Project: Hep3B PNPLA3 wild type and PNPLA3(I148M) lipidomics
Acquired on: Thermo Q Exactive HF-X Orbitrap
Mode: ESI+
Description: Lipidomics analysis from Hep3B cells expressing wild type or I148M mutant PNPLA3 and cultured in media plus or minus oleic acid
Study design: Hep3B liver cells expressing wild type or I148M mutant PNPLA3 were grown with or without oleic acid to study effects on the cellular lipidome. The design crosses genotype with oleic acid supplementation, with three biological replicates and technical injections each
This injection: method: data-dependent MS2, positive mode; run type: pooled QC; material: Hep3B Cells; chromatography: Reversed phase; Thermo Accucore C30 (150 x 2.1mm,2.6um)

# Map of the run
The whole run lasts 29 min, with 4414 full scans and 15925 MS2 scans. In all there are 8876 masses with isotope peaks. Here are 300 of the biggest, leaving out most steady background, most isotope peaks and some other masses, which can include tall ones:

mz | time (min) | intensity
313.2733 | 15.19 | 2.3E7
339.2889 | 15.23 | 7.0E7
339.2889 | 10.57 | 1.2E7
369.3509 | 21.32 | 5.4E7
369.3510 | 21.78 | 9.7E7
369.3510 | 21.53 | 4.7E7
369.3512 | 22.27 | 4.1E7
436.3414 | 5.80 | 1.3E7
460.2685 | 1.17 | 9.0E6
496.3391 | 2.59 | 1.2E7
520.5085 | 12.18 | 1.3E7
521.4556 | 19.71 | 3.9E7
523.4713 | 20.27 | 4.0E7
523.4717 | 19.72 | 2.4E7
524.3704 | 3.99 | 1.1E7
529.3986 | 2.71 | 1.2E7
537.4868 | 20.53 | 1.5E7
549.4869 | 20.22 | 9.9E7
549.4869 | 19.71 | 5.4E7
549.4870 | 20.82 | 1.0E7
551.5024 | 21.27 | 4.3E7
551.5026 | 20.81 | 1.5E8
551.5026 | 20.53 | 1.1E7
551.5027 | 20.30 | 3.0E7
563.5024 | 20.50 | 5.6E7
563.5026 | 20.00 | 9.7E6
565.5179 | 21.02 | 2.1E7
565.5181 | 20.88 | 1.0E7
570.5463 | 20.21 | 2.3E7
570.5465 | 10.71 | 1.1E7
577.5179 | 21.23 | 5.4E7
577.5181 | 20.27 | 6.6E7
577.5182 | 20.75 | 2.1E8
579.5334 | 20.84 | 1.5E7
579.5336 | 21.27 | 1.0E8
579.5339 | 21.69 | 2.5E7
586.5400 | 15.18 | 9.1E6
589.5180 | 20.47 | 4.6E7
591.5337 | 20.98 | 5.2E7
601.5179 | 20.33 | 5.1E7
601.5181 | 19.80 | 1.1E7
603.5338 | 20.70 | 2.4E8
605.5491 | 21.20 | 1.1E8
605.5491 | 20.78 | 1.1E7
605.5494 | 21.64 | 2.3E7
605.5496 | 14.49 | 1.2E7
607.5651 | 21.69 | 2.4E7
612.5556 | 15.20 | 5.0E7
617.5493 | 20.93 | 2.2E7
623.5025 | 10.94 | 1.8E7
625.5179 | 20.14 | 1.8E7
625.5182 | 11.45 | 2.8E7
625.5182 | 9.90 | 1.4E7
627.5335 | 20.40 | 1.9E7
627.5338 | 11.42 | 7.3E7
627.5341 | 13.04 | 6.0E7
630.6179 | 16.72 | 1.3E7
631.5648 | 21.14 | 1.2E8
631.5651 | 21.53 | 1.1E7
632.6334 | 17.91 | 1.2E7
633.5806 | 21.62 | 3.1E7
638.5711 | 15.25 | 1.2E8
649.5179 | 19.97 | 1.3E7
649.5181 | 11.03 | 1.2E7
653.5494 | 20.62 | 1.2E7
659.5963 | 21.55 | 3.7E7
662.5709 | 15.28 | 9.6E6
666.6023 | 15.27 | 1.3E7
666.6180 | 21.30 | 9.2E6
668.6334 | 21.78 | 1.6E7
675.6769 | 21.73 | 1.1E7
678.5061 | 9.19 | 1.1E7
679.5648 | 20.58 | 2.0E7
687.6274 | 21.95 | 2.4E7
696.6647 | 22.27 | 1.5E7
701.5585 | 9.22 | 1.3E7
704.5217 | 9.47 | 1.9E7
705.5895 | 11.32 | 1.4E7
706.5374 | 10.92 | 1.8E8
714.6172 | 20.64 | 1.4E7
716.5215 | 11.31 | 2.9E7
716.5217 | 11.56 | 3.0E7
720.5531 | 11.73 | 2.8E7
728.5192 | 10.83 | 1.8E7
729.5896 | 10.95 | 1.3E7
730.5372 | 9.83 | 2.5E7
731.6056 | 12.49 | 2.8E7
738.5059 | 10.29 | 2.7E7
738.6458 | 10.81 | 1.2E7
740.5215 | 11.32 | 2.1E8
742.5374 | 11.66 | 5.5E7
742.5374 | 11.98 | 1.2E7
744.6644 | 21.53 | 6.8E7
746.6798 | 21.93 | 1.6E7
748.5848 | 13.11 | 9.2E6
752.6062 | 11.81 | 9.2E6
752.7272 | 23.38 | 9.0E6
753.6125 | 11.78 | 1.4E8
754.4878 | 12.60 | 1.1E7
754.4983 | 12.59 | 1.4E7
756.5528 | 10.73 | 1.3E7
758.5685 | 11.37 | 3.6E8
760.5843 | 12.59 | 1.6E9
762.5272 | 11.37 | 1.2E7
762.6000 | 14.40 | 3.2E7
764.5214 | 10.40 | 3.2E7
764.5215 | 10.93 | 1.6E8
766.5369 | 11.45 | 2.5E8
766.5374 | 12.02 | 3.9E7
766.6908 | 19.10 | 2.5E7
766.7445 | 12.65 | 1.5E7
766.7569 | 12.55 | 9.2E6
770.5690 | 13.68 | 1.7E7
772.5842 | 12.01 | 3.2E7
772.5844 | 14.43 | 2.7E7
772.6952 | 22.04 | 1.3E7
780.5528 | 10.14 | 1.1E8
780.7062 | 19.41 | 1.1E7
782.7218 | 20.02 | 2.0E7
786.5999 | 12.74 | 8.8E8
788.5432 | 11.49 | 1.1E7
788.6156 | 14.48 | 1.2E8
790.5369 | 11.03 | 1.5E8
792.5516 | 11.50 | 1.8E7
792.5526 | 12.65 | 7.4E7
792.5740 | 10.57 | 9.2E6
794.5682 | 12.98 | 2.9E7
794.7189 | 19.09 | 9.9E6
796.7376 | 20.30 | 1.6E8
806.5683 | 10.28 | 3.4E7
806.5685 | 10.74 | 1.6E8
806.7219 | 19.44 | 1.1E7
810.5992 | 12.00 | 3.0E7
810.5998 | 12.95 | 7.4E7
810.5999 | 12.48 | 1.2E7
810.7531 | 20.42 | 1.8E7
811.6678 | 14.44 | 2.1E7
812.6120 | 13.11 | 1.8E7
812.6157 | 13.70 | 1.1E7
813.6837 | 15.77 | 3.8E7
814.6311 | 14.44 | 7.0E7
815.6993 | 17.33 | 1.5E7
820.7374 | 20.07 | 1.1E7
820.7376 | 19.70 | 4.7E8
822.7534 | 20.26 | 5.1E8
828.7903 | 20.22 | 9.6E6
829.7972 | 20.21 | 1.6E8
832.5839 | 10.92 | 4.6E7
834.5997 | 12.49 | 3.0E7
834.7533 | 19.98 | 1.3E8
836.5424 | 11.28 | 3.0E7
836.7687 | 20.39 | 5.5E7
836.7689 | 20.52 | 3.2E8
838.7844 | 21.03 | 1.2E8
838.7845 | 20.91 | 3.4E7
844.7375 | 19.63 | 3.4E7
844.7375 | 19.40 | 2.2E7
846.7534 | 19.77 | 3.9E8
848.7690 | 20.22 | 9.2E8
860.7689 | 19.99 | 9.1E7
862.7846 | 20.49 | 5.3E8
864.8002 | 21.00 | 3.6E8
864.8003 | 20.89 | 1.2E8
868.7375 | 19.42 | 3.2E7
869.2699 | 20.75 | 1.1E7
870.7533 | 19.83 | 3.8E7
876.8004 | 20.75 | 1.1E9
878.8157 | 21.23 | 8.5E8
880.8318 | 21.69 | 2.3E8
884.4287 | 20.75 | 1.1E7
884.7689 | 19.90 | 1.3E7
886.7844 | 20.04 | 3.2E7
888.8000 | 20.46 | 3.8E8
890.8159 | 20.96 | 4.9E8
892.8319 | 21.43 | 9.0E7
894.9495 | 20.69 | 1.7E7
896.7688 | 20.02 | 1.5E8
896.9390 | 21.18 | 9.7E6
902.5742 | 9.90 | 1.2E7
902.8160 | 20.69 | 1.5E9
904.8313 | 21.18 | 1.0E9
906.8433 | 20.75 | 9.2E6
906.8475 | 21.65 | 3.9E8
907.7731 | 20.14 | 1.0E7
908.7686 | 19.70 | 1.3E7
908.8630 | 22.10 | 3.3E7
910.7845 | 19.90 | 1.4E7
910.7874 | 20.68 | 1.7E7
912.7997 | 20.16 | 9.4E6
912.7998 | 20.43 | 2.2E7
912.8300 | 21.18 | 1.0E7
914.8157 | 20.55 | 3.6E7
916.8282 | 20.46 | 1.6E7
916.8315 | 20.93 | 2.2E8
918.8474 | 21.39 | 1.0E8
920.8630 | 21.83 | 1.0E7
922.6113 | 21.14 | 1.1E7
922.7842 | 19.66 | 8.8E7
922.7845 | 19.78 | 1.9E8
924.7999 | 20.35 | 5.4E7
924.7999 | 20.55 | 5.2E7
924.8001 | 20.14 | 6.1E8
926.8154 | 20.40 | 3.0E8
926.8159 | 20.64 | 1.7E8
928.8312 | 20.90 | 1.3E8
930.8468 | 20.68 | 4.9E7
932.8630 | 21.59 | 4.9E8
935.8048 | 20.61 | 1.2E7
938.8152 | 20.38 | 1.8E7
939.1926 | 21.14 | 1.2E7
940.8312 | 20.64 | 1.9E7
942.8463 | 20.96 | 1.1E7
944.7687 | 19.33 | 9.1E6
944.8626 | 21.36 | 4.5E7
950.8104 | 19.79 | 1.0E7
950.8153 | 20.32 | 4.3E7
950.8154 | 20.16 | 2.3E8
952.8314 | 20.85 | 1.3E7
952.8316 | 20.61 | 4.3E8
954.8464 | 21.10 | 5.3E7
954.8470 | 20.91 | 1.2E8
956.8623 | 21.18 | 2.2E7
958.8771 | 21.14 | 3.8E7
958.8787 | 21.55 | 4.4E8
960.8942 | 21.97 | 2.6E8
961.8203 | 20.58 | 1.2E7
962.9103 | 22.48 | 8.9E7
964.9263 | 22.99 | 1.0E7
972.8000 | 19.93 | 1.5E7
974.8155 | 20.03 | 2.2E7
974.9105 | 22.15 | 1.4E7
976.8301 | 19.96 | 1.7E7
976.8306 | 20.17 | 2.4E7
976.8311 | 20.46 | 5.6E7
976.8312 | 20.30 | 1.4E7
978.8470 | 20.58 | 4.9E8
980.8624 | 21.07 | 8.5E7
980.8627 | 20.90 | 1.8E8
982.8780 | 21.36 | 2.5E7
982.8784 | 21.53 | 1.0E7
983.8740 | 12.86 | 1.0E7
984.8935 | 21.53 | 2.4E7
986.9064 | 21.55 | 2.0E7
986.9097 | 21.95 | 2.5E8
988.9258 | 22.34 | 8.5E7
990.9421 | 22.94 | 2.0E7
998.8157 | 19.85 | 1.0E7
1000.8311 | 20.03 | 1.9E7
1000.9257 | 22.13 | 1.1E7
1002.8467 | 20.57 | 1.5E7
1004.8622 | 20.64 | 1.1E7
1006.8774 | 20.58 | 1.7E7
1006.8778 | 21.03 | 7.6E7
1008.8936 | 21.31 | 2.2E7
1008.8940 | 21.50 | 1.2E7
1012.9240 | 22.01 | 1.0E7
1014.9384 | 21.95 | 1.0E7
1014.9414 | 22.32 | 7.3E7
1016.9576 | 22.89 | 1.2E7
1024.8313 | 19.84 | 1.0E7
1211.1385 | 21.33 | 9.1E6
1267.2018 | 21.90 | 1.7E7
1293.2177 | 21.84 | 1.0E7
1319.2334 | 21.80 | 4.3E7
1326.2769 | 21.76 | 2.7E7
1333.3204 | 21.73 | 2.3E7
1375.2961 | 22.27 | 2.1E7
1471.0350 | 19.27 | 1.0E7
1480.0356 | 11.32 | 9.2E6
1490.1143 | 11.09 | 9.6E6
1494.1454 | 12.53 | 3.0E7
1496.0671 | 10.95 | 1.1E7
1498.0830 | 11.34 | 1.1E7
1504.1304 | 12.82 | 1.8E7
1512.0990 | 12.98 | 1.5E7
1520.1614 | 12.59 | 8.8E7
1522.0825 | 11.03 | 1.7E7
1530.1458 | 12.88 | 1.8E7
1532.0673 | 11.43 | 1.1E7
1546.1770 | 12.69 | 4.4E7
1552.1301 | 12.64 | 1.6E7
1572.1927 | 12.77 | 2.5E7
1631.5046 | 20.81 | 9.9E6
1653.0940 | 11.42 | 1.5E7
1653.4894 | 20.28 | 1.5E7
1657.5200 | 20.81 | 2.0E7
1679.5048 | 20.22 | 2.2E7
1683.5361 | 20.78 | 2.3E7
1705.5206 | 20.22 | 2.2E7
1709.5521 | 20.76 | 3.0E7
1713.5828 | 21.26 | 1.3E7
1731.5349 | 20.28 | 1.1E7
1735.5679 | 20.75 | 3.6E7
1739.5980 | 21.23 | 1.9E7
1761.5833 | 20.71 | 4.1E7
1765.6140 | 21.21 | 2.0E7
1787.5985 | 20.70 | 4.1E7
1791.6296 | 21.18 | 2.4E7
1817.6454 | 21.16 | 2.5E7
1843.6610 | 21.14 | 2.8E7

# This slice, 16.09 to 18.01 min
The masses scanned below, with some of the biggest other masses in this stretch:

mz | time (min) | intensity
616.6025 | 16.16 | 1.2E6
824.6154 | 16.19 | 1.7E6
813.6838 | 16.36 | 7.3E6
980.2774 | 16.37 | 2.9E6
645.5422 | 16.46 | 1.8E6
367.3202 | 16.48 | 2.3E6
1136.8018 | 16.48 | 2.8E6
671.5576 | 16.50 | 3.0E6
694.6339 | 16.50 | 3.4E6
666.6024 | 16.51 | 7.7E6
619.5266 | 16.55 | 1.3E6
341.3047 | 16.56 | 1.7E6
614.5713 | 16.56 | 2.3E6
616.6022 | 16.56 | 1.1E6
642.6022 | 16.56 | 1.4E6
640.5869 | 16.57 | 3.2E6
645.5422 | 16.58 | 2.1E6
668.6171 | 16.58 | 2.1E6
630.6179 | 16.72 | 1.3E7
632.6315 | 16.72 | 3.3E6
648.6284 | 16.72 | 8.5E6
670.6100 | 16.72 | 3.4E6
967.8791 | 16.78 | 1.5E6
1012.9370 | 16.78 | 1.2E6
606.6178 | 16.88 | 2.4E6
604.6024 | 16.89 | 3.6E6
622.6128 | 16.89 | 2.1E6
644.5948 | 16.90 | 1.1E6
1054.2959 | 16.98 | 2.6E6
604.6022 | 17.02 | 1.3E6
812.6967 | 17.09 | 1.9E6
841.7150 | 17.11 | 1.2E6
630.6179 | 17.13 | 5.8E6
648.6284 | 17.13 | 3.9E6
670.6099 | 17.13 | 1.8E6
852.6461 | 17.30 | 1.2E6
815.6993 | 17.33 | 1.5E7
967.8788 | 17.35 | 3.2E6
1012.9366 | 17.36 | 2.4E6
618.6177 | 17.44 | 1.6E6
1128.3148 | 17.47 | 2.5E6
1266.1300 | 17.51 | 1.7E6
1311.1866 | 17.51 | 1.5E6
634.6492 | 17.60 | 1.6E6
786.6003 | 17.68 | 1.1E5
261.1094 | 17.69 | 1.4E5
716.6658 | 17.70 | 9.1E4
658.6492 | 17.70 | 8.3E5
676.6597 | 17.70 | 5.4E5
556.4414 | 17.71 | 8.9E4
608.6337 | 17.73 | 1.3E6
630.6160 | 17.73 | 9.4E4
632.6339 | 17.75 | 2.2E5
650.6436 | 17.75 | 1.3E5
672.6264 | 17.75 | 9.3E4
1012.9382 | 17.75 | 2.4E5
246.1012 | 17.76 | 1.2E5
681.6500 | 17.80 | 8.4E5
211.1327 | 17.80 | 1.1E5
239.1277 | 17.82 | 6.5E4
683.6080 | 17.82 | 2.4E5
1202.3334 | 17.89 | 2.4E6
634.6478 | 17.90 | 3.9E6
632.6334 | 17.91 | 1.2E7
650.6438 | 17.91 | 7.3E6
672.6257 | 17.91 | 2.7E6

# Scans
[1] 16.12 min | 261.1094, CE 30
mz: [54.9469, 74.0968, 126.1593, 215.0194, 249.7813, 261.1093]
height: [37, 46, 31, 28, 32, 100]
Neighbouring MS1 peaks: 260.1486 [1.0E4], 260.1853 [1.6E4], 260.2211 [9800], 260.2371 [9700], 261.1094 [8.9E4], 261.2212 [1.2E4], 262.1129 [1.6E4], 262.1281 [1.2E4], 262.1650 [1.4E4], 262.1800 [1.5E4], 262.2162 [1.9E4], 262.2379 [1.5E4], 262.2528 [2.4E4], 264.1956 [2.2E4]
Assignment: Ion formula C13H18NaO4+; adduct and structure open. Another ion of the same compound would help confirm this. Much of the strong signal is not assigned to this ion.

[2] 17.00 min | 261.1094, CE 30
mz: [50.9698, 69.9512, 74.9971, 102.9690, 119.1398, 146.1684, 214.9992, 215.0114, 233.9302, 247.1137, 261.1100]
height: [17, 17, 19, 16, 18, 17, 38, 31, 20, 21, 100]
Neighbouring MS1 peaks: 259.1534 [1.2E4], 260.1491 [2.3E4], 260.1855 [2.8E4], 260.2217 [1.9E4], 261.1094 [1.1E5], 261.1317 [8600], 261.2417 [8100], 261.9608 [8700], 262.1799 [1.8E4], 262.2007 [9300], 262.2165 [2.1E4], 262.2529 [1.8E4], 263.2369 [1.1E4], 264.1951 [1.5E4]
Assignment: Ion formula C13H18NaO4+; adduct and structure open. Another ion of the same compound would help confirm this. Much of the strong signal is not assigned to this ion.

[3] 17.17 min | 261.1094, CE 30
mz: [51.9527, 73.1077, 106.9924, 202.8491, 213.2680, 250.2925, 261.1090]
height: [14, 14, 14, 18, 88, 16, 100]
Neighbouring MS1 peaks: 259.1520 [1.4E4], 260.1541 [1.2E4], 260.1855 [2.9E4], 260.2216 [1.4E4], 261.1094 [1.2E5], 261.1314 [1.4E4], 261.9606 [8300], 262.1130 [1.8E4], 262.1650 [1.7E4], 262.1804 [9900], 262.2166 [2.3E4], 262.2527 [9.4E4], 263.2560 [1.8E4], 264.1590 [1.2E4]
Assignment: Ion formula C13H18NaO4+; adduct and structure open. Another ion of the same compound would help confirm this. Much of the strong signal is not assigned to this ion.

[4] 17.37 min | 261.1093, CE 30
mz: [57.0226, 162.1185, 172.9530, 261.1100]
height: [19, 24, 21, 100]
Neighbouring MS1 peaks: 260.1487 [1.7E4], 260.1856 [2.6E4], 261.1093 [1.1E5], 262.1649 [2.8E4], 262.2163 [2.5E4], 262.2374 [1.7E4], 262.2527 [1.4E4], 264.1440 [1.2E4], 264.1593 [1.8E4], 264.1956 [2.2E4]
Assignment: Ion formula C13H18NaO4+; adduct and structure open. Another ion of the same compound would help confirm this.

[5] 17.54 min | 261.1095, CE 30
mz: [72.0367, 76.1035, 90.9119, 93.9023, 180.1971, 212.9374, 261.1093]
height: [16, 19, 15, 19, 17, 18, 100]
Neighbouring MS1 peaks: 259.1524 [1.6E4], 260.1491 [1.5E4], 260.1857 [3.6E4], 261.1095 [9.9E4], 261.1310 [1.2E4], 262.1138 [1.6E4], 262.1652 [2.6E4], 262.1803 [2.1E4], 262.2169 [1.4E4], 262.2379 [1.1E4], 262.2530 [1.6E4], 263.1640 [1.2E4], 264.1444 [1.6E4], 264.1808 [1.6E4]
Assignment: Ion formula C13H18NaO4+; adduct and structure open. Another ion of the same compound would help confirm this.

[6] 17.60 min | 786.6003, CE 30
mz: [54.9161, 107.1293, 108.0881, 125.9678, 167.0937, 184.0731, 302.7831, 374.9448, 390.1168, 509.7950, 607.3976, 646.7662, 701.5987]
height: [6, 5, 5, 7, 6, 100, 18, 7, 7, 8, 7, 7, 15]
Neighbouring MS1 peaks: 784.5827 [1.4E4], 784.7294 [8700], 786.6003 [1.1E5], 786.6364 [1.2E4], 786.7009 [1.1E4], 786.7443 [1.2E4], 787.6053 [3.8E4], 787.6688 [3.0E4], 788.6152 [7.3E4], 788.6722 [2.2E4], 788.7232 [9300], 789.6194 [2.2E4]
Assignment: [M+H]+ of PC 36:2, C44H84NO8P (rule-based lipid annotation).
Annotated peaks: 701.5987 C44H79NO5+•; 184.0731 C5H15NO4P+

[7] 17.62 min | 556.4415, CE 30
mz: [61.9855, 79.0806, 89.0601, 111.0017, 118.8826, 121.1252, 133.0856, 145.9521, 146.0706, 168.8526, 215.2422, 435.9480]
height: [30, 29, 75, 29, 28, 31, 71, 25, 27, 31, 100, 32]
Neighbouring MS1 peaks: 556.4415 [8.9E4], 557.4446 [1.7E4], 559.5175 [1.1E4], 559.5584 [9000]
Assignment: Likely formula C28H58O9 ([M+NH4]+, ion C28H62NO9+). Much of the strong signal is not assigned to this ion.

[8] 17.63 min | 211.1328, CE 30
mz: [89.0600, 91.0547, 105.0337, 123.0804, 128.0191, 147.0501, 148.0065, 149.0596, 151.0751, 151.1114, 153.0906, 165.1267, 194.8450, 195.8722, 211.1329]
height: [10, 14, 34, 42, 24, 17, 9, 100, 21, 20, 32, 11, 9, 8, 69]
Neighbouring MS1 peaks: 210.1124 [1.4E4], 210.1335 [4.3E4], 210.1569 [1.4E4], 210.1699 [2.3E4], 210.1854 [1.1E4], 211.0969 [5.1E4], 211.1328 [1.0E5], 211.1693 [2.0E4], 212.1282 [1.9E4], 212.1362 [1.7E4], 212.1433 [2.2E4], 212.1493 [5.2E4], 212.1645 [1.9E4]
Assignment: Likely formula C12H18O3 ([M+H]+, ion C12H19O3+). Confidence 0.88.
Annotated peaks: 211.1329 precursor; 153.0906 C9H13O2+ (C3H6O lost); 151.1114 C10H15O+ (C2H4O2 lost); 151.0751 C9H11O2+ (C3H8O lost); 149.0596 C9H9O2+; 123.0804 C8H11O+ (C4H8O2 lost); 105.0337 C7H5O+; 91.0547 C7H7+

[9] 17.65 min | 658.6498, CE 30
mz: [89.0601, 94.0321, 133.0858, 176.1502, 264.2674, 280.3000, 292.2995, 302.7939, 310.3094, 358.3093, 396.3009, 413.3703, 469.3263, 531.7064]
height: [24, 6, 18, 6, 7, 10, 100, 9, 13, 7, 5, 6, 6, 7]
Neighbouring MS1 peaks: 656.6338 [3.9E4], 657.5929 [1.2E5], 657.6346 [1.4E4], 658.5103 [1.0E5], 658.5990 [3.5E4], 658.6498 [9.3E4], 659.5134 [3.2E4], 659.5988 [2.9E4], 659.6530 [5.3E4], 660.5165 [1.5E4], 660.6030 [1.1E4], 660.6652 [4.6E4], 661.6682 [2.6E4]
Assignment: Ion formula probably C44H84NO2+. Another ion of the same compound would help confirm this. The spectrum may be mixed.

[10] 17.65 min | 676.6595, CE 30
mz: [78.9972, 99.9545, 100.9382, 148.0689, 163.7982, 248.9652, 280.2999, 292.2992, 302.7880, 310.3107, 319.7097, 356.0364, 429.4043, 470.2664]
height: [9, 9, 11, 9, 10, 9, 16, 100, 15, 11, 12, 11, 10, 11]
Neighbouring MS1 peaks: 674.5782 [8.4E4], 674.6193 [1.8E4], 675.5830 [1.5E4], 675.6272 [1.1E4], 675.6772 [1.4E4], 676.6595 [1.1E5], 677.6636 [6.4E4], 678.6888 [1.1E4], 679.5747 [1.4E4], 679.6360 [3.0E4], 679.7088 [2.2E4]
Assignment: Ion formula probably C44H86NO3+.

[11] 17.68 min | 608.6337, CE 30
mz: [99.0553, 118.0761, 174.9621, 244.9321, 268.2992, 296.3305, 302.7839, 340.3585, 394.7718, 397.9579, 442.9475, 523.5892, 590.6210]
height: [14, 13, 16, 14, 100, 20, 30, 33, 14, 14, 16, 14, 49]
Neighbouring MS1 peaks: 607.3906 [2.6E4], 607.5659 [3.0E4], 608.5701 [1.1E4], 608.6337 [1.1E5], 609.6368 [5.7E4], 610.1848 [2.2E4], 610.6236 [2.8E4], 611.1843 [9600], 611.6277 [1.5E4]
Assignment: Ion formula probably C40H82NO2+.

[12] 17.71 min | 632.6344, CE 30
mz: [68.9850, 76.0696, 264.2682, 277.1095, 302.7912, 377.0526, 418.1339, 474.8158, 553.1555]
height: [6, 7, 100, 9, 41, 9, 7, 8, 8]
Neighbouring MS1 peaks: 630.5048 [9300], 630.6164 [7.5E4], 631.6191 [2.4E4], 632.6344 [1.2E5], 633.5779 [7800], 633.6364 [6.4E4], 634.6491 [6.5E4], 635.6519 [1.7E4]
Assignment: [M+H-H2O]+ of Cer 18:1;O2/24:0, C42H83NO3 (rule-based lipid annotation).
Annotated peaks: 264.2682 C18H34N+

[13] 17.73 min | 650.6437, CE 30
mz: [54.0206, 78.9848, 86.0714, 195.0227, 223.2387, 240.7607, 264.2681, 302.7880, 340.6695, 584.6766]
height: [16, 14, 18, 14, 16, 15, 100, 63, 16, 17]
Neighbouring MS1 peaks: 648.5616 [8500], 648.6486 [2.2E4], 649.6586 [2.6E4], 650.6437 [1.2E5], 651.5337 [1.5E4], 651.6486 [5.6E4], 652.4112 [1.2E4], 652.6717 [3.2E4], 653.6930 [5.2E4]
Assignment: Ion formula probably C42H84NO3+. Much of the strong signal is not assigned to this ion.

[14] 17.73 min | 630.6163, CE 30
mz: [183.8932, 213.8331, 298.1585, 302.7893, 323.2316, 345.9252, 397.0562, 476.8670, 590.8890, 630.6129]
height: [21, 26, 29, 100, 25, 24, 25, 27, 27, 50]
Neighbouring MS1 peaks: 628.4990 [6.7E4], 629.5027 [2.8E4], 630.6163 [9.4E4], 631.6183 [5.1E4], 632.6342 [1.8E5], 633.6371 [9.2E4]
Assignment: Reads as inorganic or metal-containing ion. Confidence 0.65.

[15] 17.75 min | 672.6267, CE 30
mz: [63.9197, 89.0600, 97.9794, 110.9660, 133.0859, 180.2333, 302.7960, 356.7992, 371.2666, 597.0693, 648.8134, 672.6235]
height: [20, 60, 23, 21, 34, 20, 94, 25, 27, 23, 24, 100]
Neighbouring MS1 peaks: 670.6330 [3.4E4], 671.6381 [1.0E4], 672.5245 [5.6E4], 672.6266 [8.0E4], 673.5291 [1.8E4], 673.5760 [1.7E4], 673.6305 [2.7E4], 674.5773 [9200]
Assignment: Formula: undetermined. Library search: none.

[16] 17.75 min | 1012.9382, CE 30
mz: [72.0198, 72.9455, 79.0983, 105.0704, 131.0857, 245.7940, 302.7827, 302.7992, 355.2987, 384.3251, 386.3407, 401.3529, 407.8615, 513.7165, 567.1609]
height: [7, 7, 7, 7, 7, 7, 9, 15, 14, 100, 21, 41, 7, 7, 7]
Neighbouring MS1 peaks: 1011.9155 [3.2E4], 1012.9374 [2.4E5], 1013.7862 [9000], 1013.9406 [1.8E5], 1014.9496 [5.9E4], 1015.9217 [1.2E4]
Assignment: Formula: undetermined. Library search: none.

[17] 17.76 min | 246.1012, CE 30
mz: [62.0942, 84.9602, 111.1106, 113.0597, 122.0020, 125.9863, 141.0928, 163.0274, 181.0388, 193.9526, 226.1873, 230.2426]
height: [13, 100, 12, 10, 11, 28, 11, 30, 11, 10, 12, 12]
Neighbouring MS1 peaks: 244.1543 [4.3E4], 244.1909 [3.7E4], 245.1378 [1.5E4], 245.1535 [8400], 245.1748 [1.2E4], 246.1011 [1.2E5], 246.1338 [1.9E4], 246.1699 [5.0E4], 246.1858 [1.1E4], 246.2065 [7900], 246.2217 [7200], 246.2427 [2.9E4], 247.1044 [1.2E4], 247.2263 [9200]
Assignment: Probably not a sample metabolite as such: calcium adduct ion, CaC9H20NO4+. Confidence 0.51.

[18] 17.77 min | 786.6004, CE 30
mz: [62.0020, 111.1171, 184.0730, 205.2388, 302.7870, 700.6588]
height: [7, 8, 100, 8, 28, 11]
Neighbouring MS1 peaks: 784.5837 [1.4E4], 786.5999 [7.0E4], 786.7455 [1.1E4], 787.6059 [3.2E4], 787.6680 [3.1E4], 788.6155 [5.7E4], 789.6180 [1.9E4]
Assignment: Fragments are those of a phosphatidylcholine. Mass fits PC 36:2, C44H84NO8P, as [M+H]+. Sum composition; the individual chains are not resolved.
Annotated peaks: 184.0730 C5H15NO4P+; 111.1171 C8H15+; 62.0020 C4N+

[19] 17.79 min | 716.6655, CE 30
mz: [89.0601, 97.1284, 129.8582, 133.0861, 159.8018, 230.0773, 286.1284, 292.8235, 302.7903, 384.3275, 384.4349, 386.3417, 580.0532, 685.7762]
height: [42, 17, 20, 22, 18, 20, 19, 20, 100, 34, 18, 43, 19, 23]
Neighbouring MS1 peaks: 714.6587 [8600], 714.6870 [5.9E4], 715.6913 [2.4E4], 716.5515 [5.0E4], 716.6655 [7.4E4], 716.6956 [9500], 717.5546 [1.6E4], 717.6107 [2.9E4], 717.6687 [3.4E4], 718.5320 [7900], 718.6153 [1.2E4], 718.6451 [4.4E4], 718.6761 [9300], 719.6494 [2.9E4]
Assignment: Formula: undetermined. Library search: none.

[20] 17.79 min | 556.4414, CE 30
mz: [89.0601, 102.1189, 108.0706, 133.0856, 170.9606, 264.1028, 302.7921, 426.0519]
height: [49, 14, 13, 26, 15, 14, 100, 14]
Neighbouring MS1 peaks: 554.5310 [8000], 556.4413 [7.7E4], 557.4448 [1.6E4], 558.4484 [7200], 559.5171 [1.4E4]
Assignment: Ion formula probably C28H62NO9+. Much of the strong signal is not assigned to this ion.

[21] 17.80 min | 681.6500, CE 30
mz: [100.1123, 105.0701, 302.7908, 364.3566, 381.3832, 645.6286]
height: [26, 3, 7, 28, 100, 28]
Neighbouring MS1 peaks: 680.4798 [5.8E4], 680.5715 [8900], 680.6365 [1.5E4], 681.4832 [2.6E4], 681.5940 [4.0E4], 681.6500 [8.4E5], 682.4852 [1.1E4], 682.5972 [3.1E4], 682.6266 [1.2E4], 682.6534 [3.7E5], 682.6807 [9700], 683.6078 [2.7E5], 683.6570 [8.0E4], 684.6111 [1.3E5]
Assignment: Ion formula C42H85N2O4+; adduct and structure open.

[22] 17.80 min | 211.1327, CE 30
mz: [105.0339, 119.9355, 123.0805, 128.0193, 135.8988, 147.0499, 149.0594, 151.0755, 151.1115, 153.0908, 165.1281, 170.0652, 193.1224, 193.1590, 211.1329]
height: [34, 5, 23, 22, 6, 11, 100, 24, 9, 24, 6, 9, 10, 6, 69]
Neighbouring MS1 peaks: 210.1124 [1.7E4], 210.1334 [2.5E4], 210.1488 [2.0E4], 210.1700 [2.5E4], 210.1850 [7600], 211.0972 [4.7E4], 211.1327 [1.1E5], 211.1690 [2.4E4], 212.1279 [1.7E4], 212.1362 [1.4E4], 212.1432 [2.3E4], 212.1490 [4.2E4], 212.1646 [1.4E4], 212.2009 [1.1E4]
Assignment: Likely formula C12H18O3 ([M+H]+, ion C12H19O3+). Confidence 0.89.
Annotated peaks: 211.1329 precursor; 193.1224 C12H17O2+ (H2O lost); 165.1281 C11H17O+ (CH2O2 lost); 153.0908 C9H13O2+ (C3H6O lost); 151.1115 C10H15O+ (C2H4O2 lost); 151.0755 C9H11O2+ (C3H8O lost); 149.0594 C9H9O2+; 123.0805 C8H11O+ (C4H8O2 lost); 105.0339 C7H5O+

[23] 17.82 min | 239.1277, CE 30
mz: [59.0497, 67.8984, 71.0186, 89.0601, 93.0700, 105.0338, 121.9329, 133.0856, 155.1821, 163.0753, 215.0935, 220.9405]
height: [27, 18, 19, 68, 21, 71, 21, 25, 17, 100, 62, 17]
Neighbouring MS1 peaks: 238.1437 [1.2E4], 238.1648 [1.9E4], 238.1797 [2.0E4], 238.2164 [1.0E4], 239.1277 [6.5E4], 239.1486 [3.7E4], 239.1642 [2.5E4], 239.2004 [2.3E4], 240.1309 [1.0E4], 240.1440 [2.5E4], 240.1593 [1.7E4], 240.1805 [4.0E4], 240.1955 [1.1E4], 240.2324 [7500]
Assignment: Likely formula C13H18O4 ([M+H]+, ion C13H19O4+). Confidence 0.90.
Annotated peaks: 163.0753 C10H11O2+ (C3H8O2 lost); 133.0856 C6H13O3+; 105.0338 C7H5O+; 93.0700 C7H9+; 89.0601 C4H9O2+; 59.0497 C3H7O+

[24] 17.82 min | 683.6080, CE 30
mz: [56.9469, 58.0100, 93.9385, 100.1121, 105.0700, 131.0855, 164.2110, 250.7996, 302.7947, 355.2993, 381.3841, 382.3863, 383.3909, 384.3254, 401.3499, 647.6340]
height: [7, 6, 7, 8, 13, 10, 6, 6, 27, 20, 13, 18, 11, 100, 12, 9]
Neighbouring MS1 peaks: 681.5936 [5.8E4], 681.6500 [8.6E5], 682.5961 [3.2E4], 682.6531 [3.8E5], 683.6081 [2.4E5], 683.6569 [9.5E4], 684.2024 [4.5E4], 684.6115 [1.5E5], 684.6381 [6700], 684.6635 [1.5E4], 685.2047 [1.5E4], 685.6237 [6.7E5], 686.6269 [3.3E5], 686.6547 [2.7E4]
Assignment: Formula: undetermined. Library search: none.

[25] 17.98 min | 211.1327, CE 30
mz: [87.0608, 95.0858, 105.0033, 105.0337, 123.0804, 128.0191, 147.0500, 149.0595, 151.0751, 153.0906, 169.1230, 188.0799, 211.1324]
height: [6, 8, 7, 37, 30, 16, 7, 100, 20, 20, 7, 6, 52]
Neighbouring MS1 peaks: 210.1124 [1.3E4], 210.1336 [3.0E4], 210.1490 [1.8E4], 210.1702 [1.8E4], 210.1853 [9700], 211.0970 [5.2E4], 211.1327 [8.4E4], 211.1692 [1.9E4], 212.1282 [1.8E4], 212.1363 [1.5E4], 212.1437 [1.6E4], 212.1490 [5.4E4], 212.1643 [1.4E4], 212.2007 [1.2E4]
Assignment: Likely formula C12H18O3 ([M+H]+, ion C12H19O3+). Confidence 0.88. The spectrum may be mixed.
Annotated peaks: 211.1324 precursor; 169.1230 C10H17O2+ (C2H2O lost); 153.0906 C9H13O2+ (C3H6O lost); 151.0751 C9H11O2+ (C3H8O lost); 149.0595 C9H9O2+; 123.0804 C8H11O+ (C4H8O2 lost); 105.0337 C7H5O+; 95.0858 C7H11+

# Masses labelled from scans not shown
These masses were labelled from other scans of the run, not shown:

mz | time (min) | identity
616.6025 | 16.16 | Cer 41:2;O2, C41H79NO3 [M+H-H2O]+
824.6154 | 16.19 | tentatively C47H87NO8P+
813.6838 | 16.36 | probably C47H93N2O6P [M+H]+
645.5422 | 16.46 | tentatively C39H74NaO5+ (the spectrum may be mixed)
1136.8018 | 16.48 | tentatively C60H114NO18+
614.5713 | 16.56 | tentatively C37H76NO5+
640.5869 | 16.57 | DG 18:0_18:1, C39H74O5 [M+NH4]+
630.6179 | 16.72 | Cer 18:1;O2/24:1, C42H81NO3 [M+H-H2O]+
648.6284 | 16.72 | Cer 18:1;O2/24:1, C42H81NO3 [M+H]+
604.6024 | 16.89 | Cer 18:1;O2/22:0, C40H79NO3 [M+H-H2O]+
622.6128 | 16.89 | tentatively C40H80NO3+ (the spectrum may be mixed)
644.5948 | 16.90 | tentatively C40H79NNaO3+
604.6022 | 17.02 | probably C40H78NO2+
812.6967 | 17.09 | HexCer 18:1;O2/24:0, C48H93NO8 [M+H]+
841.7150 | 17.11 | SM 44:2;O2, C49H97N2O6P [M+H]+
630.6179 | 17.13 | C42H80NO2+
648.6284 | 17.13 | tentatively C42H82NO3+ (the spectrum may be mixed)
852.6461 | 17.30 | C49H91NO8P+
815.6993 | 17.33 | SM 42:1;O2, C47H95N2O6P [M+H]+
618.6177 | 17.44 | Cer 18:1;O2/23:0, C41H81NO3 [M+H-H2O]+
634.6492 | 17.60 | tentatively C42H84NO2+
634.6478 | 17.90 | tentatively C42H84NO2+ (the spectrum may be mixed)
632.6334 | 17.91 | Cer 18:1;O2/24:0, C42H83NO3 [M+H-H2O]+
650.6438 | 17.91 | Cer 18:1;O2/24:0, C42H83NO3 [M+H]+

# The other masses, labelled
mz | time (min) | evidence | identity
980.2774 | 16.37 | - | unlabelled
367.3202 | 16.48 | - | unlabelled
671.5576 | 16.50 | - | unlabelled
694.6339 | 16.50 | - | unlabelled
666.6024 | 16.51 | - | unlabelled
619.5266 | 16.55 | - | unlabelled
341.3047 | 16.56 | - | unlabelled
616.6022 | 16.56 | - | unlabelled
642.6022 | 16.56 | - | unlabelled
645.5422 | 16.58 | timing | probably [M+Na]+ of the molecule that gives 640.5869 (DG 18:0_18:1)
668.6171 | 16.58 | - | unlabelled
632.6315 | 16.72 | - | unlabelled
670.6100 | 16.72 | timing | probably [M+Na]+ of the molecule that gives 648.6284 (Cer 18:1;O2/24:1)
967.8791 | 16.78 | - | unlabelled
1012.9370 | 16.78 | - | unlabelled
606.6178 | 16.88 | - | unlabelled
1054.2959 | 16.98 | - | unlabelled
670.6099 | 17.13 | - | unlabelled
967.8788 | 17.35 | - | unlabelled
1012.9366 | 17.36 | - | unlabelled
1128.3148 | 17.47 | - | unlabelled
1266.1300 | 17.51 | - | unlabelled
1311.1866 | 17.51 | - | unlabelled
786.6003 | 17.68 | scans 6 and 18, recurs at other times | PC 36:2, C44H84NO8P [M+H]+ (perhaps background, or a peak's tail)
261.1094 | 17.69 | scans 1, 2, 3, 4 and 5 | probably C13H18NaO4+ (the spectrum may be mixed)
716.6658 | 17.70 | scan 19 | unlabelled
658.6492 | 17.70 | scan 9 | tentatively C44H84NO2+ (the spectrum may be mixed)
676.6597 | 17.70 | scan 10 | tentatively C44H86NO3+
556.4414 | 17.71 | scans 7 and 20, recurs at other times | probably C28H58O9 [M+NH4]+ (the spectrum may be mixed) (perhaps background, or a peak's tail)
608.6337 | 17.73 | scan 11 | tentatively C40H82NO2+
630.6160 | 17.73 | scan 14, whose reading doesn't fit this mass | unlabelled
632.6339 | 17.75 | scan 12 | Cer 18:1;O2/24:0, C42H83NO3 [M+H-H2O]+
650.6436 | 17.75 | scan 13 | tentatively C42H84NO3+ (the spectrum may be mixed)
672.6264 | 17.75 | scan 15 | unlabelled
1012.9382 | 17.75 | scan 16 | unlabelled
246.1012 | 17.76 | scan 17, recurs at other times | probably a calcium adduct ion (perhaps background, or a peak's tail)
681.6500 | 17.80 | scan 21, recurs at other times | probably C42H85N2O4+ (perhaps background, or a peak's tail)
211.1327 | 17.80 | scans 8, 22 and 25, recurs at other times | probably C12H18O3 [M+H]+ (perhaps background, or a peak's tail)
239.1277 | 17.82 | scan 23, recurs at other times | probably C13H18O4 [M+H]+ (perhaps background, or a peak's tail)
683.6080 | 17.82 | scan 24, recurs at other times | unlabelled (perhaps background, or a peak's tail)
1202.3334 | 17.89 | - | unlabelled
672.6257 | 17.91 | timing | probably [M+Na]+ of the molecule that gives 650.6438 (Cer 18:1;O2/24:0)

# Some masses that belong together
- At 16.57 min, 2 masses probably come from one molecule, DG 18:0_18:1 (C39H74O5): 640.5869 [M+NH4]+ and 645.5422 [M+Na]+.
- At 16.72 min, 2 masses probably come from one molecule, Cer 18:1;O2/24:1 (C42H81NO3): 648.6284 [M+H]+ and 670.6100 [M+Na]+.
- At 17.91 min, 2 masses probably come from one molecule, Cer 18:1;O2/24:0 (C42H83NO3): 650.6438 [M+H]+ and 672.6257 [M+Na]+.